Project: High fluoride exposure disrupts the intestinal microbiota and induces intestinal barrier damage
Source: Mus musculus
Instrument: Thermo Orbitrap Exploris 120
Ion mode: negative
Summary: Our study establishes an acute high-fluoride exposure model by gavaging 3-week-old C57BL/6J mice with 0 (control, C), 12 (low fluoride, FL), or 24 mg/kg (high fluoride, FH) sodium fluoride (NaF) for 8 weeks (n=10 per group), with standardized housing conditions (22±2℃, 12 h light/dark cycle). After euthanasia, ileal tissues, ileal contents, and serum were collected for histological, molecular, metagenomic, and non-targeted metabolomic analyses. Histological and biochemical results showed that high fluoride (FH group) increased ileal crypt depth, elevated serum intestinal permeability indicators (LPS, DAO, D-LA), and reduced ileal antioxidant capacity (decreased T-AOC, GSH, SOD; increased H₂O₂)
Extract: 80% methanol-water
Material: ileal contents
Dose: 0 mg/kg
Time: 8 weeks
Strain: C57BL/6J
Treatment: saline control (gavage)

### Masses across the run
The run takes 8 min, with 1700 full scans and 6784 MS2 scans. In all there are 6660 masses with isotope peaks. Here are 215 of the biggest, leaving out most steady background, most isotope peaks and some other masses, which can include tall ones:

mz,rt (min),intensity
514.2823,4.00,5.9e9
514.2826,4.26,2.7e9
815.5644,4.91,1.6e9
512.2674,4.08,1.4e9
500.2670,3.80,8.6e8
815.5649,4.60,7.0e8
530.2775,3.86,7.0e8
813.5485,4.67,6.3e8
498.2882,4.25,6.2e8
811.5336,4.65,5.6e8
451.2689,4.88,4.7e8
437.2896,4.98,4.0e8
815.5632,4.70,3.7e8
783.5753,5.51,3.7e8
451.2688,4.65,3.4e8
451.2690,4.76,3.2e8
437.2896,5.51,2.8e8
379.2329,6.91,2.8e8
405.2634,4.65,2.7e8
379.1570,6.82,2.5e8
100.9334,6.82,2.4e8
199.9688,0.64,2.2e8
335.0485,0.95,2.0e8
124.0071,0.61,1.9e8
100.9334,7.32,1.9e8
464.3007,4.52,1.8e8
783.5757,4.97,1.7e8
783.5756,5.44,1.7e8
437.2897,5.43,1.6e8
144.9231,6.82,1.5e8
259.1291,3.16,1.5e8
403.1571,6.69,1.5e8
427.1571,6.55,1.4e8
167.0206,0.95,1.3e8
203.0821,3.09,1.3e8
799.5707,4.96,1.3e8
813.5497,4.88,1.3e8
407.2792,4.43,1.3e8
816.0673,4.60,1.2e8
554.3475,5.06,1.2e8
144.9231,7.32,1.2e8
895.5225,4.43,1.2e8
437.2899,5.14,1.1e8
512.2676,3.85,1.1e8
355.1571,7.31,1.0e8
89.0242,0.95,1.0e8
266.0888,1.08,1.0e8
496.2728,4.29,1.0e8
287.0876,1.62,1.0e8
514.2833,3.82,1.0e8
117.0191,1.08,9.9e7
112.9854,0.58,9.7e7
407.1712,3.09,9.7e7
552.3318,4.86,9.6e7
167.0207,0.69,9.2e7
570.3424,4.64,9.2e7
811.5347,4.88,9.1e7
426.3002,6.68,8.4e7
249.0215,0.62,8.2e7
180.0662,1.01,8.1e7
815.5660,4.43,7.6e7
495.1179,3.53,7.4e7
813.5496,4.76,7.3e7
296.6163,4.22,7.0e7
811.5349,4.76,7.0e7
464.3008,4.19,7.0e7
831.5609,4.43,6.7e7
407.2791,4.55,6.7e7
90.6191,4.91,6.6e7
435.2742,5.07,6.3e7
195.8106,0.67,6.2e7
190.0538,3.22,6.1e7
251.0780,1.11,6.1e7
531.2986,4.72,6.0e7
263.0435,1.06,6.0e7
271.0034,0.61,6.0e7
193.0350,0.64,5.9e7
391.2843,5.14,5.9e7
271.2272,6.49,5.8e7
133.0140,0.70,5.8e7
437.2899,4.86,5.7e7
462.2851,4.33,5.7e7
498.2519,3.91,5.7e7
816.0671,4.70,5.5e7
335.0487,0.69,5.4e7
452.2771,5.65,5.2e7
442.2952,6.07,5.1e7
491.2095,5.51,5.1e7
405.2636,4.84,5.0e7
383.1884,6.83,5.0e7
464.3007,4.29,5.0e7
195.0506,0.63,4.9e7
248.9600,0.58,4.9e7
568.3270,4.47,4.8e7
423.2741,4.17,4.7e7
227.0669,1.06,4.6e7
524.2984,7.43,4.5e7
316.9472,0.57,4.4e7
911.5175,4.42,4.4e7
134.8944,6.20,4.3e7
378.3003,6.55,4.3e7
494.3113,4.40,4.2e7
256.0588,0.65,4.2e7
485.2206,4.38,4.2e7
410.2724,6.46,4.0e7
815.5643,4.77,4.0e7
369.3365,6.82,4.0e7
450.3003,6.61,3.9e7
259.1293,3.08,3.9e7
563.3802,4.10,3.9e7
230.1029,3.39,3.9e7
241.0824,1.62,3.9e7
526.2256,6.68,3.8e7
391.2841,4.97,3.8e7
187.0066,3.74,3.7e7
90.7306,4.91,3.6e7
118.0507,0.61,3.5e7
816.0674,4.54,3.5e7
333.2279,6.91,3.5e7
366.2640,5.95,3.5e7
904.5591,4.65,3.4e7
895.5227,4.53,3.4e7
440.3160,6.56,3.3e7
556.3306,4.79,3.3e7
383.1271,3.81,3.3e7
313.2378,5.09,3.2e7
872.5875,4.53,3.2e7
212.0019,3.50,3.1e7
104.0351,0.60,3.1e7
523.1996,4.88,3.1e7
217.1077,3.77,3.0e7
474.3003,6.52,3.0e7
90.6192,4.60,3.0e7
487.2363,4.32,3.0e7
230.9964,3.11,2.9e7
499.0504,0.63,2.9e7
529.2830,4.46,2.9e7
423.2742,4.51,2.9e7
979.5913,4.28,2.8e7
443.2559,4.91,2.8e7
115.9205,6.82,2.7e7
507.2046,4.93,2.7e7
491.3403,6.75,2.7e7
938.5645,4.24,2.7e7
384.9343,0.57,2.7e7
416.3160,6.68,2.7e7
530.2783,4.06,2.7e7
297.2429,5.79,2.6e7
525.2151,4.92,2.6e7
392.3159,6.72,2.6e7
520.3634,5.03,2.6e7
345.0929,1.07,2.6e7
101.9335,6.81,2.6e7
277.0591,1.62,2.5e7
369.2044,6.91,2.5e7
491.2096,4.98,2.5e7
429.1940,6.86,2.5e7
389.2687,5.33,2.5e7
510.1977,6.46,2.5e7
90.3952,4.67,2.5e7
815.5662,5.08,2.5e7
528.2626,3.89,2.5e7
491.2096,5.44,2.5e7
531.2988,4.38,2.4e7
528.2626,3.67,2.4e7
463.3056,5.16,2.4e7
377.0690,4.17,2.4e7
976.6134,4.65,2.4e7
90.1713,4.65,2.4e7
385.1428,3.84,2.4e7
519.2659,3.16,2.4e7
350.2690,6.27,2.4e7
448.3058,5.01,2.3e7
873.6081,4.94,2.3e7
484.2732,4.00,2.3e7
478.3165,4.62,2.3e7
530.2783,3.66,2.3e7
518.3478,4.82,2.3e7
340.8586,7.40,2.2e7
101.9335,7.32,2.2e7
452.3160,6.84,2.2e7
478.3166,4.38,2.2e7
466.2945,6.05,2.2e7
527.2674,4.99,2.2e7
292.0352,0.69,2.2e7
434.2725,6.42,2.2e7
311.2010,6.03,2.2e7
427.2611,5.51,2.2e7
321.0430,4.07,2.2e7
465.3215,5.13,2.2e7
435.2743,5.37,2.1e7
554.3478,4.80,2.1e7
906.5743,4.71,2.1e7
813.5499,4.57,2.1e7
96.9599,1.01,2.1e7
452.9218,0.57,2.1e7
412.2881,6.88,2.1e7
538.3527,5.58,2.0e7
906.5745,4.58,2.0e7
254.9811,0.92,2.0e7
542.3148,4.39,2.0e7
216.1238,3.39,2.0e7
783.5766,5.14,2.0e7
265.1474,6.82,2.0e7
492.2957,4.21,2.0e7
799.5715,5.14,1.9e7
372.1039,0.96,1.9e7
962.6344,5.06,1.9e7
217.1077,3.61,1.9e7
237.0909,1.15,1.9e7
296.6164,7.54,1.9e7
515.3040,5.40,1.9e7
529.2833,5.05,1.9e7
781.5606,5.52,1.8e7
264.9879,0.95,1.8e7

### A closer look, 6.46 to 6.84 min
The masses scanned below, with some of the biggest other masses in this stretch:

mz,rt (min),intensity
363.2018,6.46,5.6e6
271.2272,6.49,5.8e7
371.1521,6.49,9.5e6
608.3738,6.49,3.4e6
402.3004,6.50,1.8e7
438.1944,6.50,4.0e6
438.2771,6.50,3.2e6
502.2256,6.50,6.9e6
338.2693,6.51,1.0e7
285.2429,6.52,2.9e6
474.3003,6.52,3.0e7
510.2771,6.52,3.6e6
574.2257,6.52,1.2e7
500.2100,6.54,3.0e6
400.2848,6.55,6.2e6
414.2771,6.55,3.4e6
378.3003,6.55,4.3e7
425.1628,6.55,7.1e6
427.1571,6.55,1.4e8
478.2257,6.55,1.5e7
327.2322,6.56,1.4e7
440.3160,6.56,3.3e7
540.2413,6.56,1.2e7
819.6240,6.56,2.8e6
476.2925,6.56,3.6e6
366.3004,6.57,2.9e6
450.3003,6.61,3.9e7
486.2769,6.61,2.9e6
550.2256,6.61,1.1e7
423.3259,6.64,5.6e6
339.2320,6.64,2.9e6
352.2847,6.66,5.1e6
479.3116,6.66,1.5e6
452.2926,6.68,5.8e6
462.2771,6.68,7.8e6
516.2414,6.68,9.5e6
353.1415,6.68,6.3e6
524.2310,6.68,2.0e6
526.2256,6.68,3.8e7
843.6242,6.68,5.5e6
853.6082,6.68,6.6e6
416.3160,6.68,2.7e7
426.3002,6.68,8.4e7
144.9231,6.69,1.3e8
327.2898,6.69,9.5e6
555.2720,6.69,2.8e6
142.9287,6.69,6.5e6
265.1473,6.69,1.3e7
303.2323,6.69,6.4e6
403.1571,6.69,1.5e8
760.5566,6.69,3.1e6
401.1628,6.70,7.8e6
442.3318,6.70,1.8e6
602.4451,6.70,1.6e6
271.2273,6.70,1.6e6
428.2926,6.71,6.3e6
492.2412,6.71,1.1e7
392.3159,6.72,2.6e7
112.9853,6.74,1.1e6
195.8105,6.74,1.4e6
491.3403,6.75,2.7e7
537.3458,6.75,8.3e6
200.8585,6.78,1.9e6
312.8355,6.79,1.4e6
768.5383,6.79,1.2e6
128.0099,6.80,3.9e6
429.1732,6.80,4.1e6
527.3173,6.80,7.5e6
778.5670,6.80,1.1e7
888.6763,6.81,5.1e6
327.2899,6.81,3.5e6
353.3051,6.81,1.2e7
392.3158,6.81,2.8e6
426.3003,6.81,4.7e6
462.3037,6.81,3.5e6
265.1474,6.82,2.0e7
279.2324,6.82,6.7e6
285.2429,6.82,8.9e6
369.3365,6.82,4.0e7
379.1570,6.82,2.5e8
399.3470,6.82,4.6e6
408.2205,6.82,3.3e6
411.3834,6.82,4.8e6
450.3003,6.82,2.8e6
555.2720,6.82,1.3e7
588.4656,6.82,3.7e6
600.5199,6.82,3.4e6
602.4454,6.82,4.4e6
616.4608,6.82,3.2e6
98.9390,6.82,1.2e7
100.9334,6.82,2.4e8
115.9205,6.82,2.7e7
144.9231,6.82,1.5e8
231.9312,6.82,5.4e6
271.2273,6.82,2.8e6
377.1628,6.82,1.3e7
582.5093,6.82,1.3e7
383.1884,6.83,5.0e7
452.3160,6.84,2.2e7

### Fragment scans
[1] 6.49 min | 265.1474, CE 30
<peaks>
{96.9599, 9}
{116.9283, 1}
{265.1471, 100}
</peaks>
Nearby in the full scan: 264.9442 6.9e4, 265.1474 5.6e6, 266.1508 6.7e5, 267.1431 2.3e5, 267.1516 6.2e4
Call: [M-H]- of C12H26O4S: Dodecyl sulfate, CCCCCCCCCCCCOS(=O)(=O)O, or an isomer much like it. (p = 0.91). Likely class: Organic sulfuric acids and derivatives.
Peaks:
- 96.9599 HO4S- (C12H24 lost)
- 265.1471 C12H25O4S- (precursor)

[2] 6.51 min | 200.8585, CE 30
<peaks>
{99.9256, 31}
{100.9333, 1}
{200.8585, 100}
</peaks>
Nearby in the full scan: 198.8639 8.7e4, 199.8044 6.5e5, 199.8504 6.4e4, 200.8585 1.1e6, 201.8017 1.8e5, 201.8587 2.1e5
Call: Reads as inorganic or metal-containing ion. (p = 0.65)

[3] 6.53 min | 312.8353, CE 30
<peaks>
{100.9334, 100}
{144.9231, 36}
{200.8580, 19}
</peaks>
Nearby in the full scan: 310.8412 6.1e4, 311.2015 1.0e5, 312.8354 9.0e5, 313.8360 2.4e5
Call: Reads as inorganic or metal-containing ion. (p = 0.80)

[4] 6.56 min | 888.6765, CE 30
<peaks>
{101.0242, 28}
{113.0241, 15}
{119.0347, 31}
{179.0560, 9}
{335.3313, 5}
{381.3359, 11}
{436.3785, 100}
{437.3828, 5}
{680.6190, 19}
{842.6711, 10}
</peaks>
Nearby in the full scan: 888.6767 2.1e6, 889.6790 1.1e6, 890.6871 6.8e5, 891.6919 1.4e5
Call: The ion is C49H94NO12-. (p = 0.99).
Peaks:
- 101.0242 C4H5O3-
- 113.0241 C5H5O3-
- 119.0347 C4H7O4-
- 179.0560 C6H11O6-
- 335.3313 C23H43O-
- 381.3359 C24H45O3-
- 436.3785 C27H50NO3-
- 680.6190 C42H82NO5-
- 842.6711 C48H92NO10- (CH2O2 lost)

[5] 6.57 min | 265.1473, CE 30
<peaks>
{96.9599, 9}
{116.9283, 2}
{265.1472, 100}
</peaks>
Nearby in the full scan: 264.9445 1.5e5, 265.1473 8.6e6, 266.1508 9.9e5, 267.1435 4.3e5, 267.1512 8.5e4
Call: [M-H]- of C12H26O4S: Dodecyl sulfate, CCCCCCCCCCCCOS(=O)(=O)O, or an isomer much like it. (p = 0.91). Likely class: Organic sulfuric acids and derivatives.
Peaks:
- 96.9599 HO4S- (C12H24 lost)
- 265.1472 C12H25O4S- (precursor)

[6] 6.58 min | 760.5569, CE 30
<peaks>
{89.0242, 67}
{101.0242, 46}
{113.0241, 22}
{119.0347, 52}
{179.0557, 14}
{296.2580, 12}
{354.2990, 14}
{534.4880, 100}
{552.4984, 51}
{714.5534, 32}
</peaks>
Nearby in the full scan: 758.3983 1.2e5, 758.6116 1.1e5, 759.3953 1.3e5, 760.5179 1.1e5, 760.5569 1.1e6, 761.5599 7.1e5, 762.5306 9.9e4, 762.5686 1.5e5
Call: The ion is C41H78NO11-. (p = 0.99). Likely class: Sphingolipids.
Peaks:
- 89.0242 C3H5O3-
- 101.0242 C4H5O3-
- 113.0241 C5H5O3-
- 119.0347 C4H7O4-
- 179.0557 C6H11O6-
- 296.2580 C18H34NO2-
- 534.4880 C34H64NO3-
- 552.4984 C34H66NO4-

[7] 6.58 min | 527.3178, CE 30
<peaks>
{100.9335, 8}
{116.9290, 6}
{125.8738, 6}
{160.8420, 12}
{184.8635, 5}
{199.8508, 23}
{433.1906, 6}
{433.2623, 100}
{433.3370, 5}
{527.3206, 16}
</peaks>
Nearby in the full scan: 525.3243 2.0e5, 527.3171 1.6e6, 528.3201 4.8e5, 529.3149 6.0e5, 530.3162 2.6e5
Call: Formula candidates: C26H48N4O3PS-, score 0.58. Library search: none.

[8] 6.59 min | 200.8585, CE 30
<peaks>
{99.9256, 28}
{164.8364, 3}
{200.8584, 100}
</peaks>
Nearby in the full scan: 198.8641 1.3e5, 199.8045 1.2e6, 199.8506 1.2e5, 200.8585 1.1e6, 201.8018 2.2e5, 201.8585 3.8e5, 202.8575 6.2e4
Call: Reads as inorganic or metal-containing ion. (p = 0.65)

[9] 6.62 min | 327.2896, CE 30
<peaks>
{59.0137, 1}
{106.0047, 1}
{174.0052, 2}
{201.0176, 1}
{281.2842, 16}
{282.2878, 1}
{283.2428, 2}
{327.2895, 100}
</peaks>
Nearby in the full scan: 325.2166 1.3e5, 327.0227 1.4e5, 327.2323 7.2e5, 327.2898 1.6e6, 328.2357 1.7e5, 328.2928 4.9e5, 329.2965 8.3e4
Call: The ion is C20H39O3-. (p = 1.00).
Peaks:
- 59.0137 C2H3O2-
- 281.2842 C19H37O- (CH2O2 lost)
- 327.2895 C20H39O3- (precursor)

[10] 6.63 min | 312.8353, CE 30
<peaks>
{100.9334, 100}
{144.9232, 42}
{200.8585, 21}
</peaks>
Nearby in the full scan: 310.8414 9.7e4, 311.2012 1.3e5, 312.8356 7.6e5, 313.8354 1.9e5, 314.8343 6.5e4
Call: Reads as inorganic or metal-containing ion. (p = 0.80)

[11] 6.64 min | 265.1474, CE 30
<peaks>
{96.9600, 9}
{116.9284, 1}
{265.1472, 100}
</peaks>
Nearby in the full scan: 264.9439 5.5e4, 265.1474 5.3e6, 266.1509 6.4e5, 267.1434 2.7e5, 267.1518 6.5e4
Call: [M-H]- of C12H26O4S: Dodecyl sulfate, CCCCCCCCCCCCOS(=O)(=O)O, or an isomer much like it. (p = 0.91). Likely class: Organic sulfuric acids and derivatives.
Peaks:
- 96.9600 HO4S- (C12H24 lost)
- 265.1472 C12H25O4S- (precursor)

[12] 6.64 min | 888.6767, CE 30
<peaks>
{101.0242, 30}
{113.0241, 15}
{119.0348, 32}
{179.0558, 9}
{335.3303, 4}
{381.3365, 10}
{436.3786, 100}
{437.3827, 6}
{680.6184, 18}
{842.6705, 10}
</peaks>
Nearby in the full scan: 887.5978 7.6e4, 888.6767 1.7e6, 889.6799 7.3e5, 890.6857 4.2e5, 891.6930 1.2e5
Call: The ion is C49H94NO12-. (p = 0.99).
Peaks:
- 101.0242 C4H5O3-
- 113.0241 C5H5O3-
- 119.0348 C4H7O4-
- 179.0558 C6H11O6-
- 335.3303 C23H43O-
- 381.3365 C24H45O3-
- 436.3786 C27H50NO3-
- 680.6184 C42H82NO5-
- 842.6705 C48H92NO10- (CH2O2 lost)

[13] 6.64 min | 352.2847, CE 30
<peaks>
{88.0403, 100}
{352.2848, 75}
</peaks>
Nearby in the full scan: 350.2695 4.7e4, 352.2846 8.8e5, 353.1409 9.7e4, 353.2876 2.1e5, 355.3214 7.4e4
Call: C21H38NO3-; most likely C21H39NO3 as [M-H]-. No structure assigned. (p = 0.97). Likely class: Carboxylic acids and derivatives.
Peaks:
- 88.0403 C3H6NO2-
- 352.2848 C21H38NO3- (precursor)

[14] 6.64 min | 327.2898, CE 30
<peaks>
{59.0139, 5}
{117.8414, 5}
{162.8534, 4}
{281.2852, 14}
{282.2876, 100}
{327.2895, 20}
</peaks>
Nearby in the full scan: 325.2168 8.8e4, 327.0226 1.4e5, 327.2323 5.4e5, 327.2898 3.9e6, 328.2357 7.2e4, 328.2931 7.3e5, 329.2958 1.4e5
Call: Ion formula probably C20H39O3-. Some main peaks are unassigned, so the spectrum may be mixed.

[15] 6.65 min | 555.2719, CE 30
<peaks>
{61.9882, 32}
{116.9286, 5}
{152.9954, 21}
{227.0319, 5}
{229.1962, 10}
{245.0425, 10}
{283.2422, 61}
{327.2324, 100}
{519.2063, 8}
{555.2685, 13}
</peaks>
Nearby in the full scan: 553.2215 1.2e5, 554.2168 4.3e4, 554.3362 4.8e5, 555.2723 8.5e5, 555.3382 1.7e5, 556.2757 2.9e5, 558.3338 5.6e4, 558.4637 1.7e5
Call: LPG 22:6, C28H45O9P, [M-H]-; lysophosphatidylglycerol by its class-specific fragments. The chain is known only by its carbons and double bonds.
Peaks:
- 152.9954 C3H6O5P-
- 227.0319 C6H12O7P-
- 229.1962 C17H25-
- 245.0425 C6H14O8P-
- 283.2422 C21H31-
- 327.2324 C22H31O2-
- 555.2685 C28H44O9P- (precursor)

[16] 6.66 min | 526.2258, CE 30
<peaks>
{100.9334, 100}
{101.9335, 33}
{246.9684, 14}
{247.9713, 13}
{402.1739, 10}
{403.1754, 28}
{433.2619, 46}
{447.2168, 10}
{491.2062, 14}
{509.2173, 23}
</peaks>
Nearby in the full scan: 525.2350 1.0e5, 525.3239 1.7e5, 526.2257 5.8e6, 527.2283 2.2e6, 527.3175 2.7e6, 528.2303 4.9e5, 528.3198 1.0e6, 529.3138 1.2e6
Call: No confident formula. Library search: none.

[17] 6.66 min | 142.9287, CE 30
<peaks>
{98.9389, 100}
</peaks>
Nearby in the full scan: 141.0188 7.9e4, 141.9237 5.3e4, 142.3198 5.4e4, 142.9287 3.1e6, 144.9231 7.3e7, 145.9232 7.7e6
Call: Reads as inorganic or metal-containing ion. A better scan would help confirm this. (p = 0.78)

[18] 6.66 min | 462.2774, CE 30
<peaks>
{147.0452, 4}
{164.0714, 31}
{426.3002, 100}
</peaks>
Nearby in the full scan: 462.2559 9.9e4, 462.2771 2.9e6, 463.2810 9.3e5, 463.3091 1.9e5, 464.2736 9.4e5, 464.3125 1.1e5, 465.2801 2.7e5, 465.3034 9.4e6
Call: Tentatively the lipid FA 18:2 amide of phenylalanine (C27H41NO3, [M+Cl]-). (p = 0.65).
Peaks:
- 147.0452 C9H7O2-
- 164.0714 C9H10NO2-
- 426.3002 C27H40NO3- (HCl lost)

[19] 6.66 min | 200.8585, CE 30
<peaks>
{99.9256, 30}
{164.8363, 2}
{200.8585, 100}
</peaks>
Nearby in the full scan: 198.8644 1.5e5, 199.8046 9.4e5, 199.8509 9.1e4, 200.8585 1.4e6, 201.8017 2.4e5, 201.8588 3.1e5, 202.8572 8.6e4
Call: Reads as inorganic or metal-containing ion. A better scan would help confirm this. (p = 0.78)

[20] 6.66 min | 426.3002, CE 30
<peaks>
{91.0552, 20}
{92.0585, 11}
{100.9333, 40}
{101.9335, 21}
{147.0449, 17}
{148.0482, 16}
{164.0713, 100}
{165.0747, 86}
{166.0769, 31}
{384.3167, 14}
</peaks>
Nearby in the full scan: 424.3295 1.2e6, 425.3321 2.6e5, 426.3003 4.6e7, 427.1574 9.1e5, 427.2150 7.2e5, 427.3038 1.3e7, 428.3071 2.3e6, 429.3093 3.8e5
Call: Elutes with scan 18, and the two masses fit one molecule, C27H41NO3, as [M+Cl]- there and [M-H]- here. Tentatively the lipid FA 18:2 amide of phenylalanine (C27H41NO3, [M-H]-). Some main peaks are unassigned, so the spectrum may be mixed.

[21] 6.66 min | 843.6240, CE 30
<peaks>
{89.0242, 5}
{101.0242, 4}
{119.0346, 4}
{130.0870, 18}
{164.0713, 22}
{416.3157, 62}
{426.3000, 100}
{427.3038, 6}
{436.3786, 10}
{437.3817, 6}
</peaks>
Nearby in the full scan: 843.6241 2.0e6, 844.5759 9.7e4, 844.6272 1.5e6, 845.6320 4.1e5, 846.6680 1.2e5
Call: No confident formula. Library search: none.

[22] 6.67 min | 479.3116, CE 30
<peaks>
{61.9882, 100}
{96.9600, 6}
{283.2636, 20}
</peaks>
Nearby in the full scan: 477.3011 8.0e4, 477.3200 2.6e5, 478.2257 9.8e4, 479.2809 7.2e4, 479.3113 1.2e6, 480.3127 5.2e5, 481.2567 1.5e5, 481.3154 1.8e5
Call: Formula candidates: C26H43N2O6-, score 0.81. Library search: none.

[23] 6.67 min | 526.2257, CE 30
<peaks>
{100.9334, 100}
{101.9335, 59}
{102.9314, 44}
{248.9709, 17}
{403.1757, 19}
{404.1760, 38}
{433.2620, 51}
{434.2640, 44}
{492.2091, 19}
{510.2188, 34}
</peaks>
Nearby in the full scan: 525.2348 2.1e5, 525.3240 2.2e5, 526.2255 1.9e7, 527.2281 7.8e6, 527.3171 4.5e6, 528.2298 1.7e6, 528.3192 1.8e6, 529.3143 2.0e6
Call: No confident formula. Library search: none.

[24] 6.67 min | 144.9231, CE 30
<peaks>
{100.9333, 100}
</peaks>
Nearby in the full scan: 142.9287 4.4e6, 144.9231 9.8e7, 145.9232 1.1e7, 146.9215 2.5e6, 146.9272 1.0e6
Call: Reads as inorganic or metal-containing ion. A better scan would help confirm this. (p = 0.78)

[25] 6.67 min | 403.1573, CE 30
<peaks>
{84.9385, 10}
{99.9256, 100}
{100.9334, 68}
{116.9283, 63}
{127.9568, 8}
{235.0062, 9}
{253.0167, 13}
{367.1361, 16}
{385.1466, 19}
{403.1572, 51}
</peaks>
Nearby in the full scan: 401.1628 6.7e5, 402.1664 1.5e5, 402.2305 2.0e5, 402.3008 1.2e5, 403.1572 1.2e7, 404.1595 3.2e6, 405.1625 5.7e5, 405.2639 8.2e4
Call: Reads as iron adduct ion (FeC18H34NO3Cl-). (p = 0.53)

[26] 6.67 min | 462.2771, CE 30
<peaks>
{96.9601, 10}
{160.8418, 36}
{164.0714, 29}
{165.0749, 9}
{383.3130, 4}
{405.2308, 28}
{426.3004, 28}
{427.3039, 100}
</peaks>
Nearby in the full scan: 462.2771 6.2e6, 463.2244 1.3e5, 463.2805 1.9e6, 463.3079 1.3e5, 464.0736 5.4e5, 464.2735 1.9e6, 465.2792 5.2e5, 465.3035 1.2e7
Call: Ion formula probably C27H41ClNO3-. Some main peaks are unassigned, so the spectrum may be mixed.

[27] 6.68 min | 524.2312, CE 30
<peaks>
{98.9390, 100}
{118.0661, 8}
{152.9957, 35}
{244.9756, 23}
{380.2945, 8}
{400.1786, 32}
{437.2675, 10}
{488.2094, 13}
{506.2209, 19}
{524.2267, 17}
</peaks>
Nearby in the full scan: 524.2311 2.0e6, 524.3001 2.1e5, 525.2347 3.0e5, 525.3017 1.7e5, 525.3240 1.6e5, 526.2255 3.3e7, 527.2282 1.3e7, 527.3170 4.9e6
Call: Precursor loses H2O to 506.2209, 2 H2O to 488.2094. No confident formula. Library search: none.

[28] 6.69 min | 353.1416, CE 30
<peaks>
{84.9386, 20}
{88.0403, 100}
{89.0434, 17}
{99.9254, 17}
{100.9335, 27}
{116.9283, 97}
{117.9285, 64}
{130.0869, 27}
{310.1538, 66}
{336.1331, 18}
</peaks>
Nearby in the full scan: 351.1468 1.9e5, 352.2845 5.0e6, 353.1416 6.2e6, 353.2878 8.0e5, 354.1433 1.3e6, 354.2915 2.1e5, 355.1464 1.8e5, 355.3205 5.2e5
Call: No confident formula. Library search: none.

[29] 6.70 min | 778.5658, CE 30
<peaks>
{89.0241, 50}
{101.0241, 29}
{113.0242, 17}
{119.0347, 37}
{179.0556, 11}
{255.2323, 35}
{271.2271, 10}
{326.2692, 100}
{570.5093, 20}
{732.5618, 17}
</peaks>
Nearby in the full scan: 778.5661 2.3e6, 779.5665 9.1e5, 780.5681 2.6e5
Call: The ion is C41H80NO12-. (p = 0.98).
Peaks:
- 89.0241 C3H5O3-
- 101.0241 C4H5O3-
- 113.0242 C5H5O3-
- 119.0347 C4H7O4-
- 179.0556 C6H11O6-
- 255.2323 C16H31O2-
- 271.2271 C16H31O3-
- 326.2692 C19H36NO3-
- 570.5093 C34H68NO5-
- 732.5618 C40H78NO10- (CH2O2 lost)

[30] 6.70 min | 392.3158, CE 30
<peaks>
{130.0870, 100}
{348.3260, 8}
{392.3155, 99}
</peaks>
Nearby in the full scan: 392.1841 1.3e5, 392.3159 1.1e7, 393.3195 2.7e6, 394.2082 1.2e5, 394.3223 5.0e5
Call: Probably FA 18:2 amide of leucine, C24H43NO3, as [M-H]-. (p = 0.78).
Peaks:
- 130.0870 C6H12NO2-
- 348.3260 C23H42NO- (CO2 lost)
- 392.3155 C24H42NO3- (precursor)

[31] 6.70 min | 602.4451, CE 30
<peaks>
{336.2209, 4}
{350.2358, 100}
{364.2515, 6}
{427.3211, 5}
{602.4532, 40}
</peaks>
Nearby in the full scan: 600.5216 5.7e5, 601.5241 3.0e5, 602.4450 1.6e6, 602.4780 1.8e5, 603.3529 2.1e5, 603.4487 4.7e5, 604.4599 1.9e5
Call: C33H64NO6S-; most likely C33H65NO6S as [M-H]-. No structure assigned. (p = 0.93). Likely class: Fatty Acyls.
Peaks:
- 336.2209 C16H34NO4S-
- 350.2358 C17H36NO4S-
- 364.2515 C18H38NO4S-

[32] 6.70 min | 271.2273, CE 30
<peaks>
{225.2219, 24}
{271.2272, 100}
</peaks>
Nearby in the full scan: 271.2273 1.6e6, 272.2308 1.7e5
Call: The ion is C16H31O3-. (p = 1.00). Likely class: Fatty Acyls.
Peaks:
- 225.2219 C15H29O- (CH2O2 lost)
- 271.2272 C16H31O3- (precursor)

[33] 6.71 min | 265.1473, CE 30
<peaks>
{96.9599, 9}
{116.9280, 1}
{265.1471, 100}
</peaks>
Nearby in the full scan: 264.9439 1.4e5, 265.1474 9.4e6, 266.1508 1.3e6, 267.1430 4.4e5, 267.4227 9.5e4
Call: [M-H]- of C12H26O4S: Dodecyl sulfate, CCCCCCCCCCCCOS(=O)(=O)O, or an isomer much like it. (p = 0.91). Likely class: Organic sulfuric acids and derivatives.
Peaks:
- 96.9599 HO4S- (C12H24 lost)
- 265.1471 C12H25O4S- (precursor)

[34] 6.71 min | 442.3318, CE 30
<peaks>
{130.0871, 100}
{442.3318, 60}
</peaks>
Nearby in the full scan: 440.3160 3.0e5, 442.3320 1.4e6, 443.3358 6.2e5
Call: C28H44NO3-; most likely C28H45NO3 as [M-H]-. No structure assigned. (p = 0.89). Likely class: Carboxylic acids and derivatives.
Peaks:
- 130.0871 C6H12NO2-
- 442.3318 C28H44NO3- (precursor)

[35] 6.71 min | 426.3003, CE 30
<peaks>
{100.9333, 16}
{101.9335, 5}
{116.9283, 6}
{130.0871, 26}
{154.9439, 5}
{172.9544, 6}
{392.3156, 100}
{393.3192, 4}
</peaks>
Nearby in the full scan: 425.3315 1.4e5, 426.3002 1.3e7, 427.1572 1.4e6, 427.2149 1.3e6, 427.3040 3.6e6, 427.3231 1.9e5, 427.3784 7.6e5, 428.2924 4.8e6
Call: Appears at about the same time as scan 18, and the two masses fit one molecule, C27H41NO3, as [M+Cl]- there and [M-H]- here. So this ion is probably C27H40NO3-.

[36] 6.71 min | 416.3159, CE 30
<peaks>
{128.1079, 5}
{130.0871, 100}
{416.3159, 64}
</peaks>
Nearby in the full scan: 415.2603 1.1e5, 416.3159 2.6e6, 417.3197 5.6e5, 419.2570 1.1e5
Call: Tentatively the lipid FA 20:4 amide of norleucine (C26H43NO3, [M-H]-). (p = 0.50).
Peaks:
- 128.1079 C7H14NO-
- 130.0871 C6H12NO2-
- 416.3159 C26H42NO3- (precursor)

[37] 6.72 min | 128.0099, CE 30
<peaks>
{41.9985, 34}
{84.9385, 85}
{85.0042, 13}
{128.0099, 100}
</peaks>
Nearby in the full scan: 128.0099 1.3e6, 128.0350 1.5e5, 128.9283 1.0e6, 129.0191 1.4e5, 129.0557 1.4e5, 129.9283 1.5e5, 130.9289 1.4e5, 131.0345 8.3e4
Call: The ion is C3H2N3O3-.

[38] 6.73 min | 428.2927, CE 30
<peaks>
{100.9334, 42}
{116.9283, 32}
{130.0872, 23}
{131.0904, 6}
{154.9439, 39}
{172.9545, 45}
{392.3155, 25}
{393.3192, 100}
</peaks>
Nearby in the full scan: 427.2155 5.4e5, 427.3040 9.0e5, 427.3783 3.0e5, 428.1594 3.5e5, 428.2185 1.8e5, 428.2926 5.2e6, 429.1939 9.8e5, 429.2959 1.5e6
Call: Elutes with scan 30, and the two masses fit one molecule, C24H43NO3, as [M-H]- there and [M+Cl]- here. That would make the ion C24H43ClNO3-.

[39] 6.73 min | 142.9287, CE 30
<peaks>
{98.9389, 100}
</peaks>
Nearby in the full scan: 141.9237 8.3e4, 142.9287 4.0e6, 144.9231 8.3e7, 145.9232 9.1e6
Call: Reads as inorganic or metal-containing ion. A better scan would help confirm this. (p = 0.78)

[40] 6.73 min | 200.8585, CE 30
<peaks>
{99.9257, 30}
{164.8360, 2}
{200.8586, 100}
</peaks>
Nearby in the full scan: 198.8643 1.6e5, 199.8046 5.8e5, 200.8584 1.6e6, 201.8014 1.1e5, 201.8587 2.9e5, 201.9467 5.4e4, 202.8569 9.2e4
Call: Reads as inorganic or metal-containing ion. (p = 0.65)

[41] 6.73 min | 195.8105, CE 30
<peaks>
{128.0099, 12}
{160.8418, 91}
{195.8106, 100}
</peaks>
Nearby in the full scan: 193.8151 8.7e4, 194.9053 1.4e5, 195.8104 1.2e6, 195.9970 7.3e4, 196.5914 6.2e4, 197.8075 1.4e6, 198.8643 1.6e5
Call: Reads as inorganic or metal-containing ion. A better scan would help confirm this. (p = 0.78)

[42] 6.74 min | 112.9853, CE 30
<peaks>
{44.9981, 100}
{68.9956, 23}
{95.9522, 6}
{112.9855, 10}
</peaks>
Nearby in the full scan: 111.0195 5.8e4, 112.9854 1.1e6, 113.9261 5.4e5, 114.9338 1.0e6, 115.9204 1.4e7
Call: The ion is C2F3O2-. Some main peaks are unassigned, so the spectrum may be mixed.

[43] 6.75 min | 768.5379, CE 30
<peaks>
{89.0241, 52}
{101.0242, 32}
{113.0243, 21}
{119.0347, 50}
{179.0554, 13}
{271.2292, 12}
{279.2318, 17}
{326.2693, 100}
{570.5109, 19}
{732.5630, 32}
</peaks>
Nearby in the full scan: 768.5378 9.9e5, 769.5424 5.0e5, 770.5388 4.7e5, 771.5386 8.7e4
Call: C40H79ClNO10-; most likely C40H79NO10 as [M+Cl]-. No structure assigned. (p = 0.92).
Peaks:
- 89.0241 C3H5O3-
- 101.0242 C4H5O3-
- 113.0243 C5H5O3-
- 119.0347 C4H7O4-
- 179.0554 C6H11O6-
- 271.2292 C19H29N-•
- 279.2318 C18H31O2-
- 326.2693 C19H36NO3-
- 732.5630 C40H78NO10- (HCl lost)

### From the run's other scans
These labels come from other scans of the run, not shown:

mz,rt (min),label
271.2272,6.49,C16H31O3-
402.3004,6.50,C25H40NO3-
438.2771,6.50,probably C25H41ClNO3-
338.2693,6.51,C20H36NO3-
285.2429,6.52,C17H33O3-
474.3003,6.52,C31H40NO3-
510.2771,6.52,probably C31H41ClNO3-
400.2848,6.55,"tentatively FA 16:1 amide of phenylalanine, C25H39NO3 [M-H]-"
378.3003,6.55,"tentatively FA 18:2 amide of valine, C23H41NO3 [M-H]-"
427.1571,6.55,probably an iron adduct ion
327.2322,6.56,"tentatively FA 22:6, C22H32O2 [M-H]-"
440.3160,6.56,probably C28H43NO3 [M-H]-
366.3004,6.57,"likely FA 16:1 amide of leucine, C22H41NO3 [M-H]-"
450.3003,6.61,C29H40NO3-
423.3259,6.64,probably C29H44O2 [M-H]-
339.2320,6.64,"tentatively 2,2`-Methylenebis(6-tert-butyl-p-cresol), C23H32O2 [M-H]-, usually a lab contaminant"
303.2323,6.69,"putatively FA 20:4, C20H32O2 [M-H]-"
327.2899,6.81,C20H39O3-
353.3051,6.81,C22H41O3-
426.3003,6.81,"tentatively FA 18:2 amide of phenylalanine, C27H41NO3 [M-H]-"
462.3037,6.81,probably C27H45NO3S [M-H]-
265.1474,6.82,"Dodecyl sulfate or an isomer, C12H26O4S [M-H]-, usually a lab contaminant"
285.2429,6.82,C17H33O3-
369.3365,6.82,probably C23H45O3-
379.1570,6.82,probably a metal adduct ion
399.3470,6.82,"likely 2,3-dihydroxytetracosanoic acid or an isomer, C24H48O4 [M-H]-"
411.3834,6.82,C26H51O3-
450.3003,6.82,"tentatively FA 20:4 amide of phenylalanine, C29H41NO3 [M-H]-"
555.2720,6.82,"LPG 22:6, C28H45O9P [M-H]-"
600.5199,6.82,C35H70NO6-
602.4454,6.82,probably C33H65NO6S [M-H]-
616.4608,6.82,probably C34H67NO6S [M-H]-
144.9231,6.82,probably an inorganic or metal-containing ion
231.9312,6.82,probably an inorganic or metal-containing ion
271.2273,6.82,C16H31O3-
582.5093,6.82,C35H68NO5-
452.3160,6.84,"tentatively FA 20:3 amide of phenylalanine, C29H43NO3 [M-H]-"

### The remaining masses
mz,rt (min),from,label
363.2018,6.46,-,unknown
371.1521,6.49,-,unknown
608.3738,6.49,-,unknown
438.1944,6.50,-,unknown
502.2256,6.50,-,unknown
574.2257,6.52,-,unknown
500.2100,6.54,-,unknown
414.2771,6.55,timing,probably [M+Cl]- of the molecule that gives 378.3003 (tentatively FA 18:2 amide of valine)
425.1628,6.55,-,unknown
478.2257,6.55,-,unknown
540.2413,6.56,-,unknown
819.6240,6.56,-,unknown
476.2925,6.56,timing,probably [M+Cl]- of the molecule that gives 440.3160 (C28H43NO3)
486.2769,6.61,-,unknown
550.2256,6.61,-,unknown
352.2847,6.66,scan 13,probably C21H39NO3 [M-H]-
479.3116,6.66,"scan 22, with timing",probably [M+NO3]- of the molecule that gives 416.3160 (tentatively FA 20:4 amide of norleucine)
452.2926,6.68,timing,probably [M+Cl]- of the molecule that gives 416.3160 (tentatively FA 20:4 amide of norleucine)
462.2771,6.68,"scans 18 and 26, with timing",probably [M+Cl]- of the molecule that gives 426.3002 (tentatively FA 18:2 amide of phenylalanine)
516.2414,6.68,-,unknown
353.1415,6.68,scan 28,unknown
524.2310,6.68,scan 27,unknown
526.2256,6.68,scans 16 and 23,unknown
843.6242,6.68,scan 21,unknown
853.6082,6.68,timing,probably [2M-H]- of the molecule that gives 426.3002 (tentatively FA 18:2 amide of phenylalanine)
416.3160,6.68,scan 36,"tentatively FA 20:4 amide of norleucine, C26H43NO3 [M-H]-"
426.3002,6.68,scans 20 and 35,"tentatively FA 18:2 amide of phenylalanine, C27H41NO3 [M-H]- (the spectrum may be mixed)"
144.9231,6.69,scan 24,probably an inorganic or metal-containing ion
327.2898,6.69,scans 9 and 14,C20H39O3-
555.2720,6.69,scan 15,"LPG 22:6, C28H45O9P [M-H]-"
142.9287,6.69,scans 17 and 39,probably an inorganic or metal-containing ion
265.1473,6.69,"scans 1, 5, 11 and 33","Dodecyl sulfate or an isomer, C12H26O4S [M-H]-, usually a lab contaminant"
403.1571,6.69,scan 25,probably an iron adduct ion
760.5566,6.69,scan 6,C41H78NO11-
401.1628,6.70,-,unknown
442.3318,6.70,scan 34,probably C28H45NO3 [M-H]-
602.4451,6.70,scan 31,probably C33H65NO6S [M-H]-
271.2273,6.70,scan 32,C16H31O3-
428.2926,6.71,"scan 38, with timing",probably [M+Cl]- of the molecule that gives 392.3159 (likely FA 18:2 amide of leucine)
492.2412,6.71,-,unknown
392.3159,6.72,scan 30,"likely FA 18:2 amide of leucine, C24H43NO3 [M-H]-"
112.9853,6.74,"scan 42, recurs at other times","probably C2F3O2- (the spectrum may be mixed) (perhaps background, or a peak's tail)"
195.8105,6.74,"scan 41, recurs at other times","probably an inorganic or metal-containing ion (perhaps background, or a peak's tail)"
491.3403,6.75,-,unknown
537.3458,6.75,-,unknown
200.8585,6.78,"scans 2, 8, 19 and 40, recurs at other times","probably an inorganic or metal-containing ion (perhaps background, or a peak's tail)"
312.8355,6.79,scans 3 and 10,probably an inorganic or metal-containing ion
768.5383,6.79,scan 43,probably C40H79NO10 [M+Cl]-
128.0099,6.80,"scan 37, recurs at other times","probably C3H2N3O3- (perhaps background, or a peak's tail)"
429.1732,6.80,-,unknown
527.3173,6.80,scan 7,unknown
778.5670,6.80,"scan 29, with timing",probably [M+HCOO]- of the molecule that gives 768.5383 (C40H79NO10)
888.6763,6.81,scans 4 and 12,C49H94NO12-
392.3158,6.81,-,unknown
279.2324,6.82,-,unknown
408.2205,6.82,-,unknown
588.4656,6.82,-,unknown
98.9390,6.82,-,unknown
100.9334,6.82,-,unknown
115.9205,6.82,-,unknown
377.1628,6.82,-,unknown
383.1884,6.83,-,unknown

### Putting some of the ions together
- At 6.55 min, 2 masses probably come from one molecule, tentatively FA 18:2 amide of valine (C23H41NO3): 378.3003 [M-H]- and 414.2771 [M+Cl]-.
- At 6.56 min, 2 masses probably come from one molecule, C28H43NO3: 440.3160 [M-H]- and 476.2925 [M+Cl]-.
- At 6.68 min, 3 masses probably come from one molecule, tentatively FA 18:2 amide of phenylalanine (C27H41NO3): 426.3002 [M-H]-, 462.2771 [M+Cl]- and 853.6082 [2M-H]-.
- At 6.68 min, 3 masses probably come from one molecule, tentatively FA 20:4 amide of norleucine (C26H43NO3): 416.3160 [M-H]-, 452.2926 [M+Cl]- and 479.3116 [M+NO3]-.
- At 6.72 min, 2 masses probably come from one molecule, likely FA 18:2 amide of leucine (C24H43NO3): 392.3159 [M-H]- and 428.2926 [M+Cl]-.
- At 6.79 min, 2 masses probably come from one molecule, C40H79NO10: 768.5383 [M+Cl]- and 778.5670 [M+HCOO]-.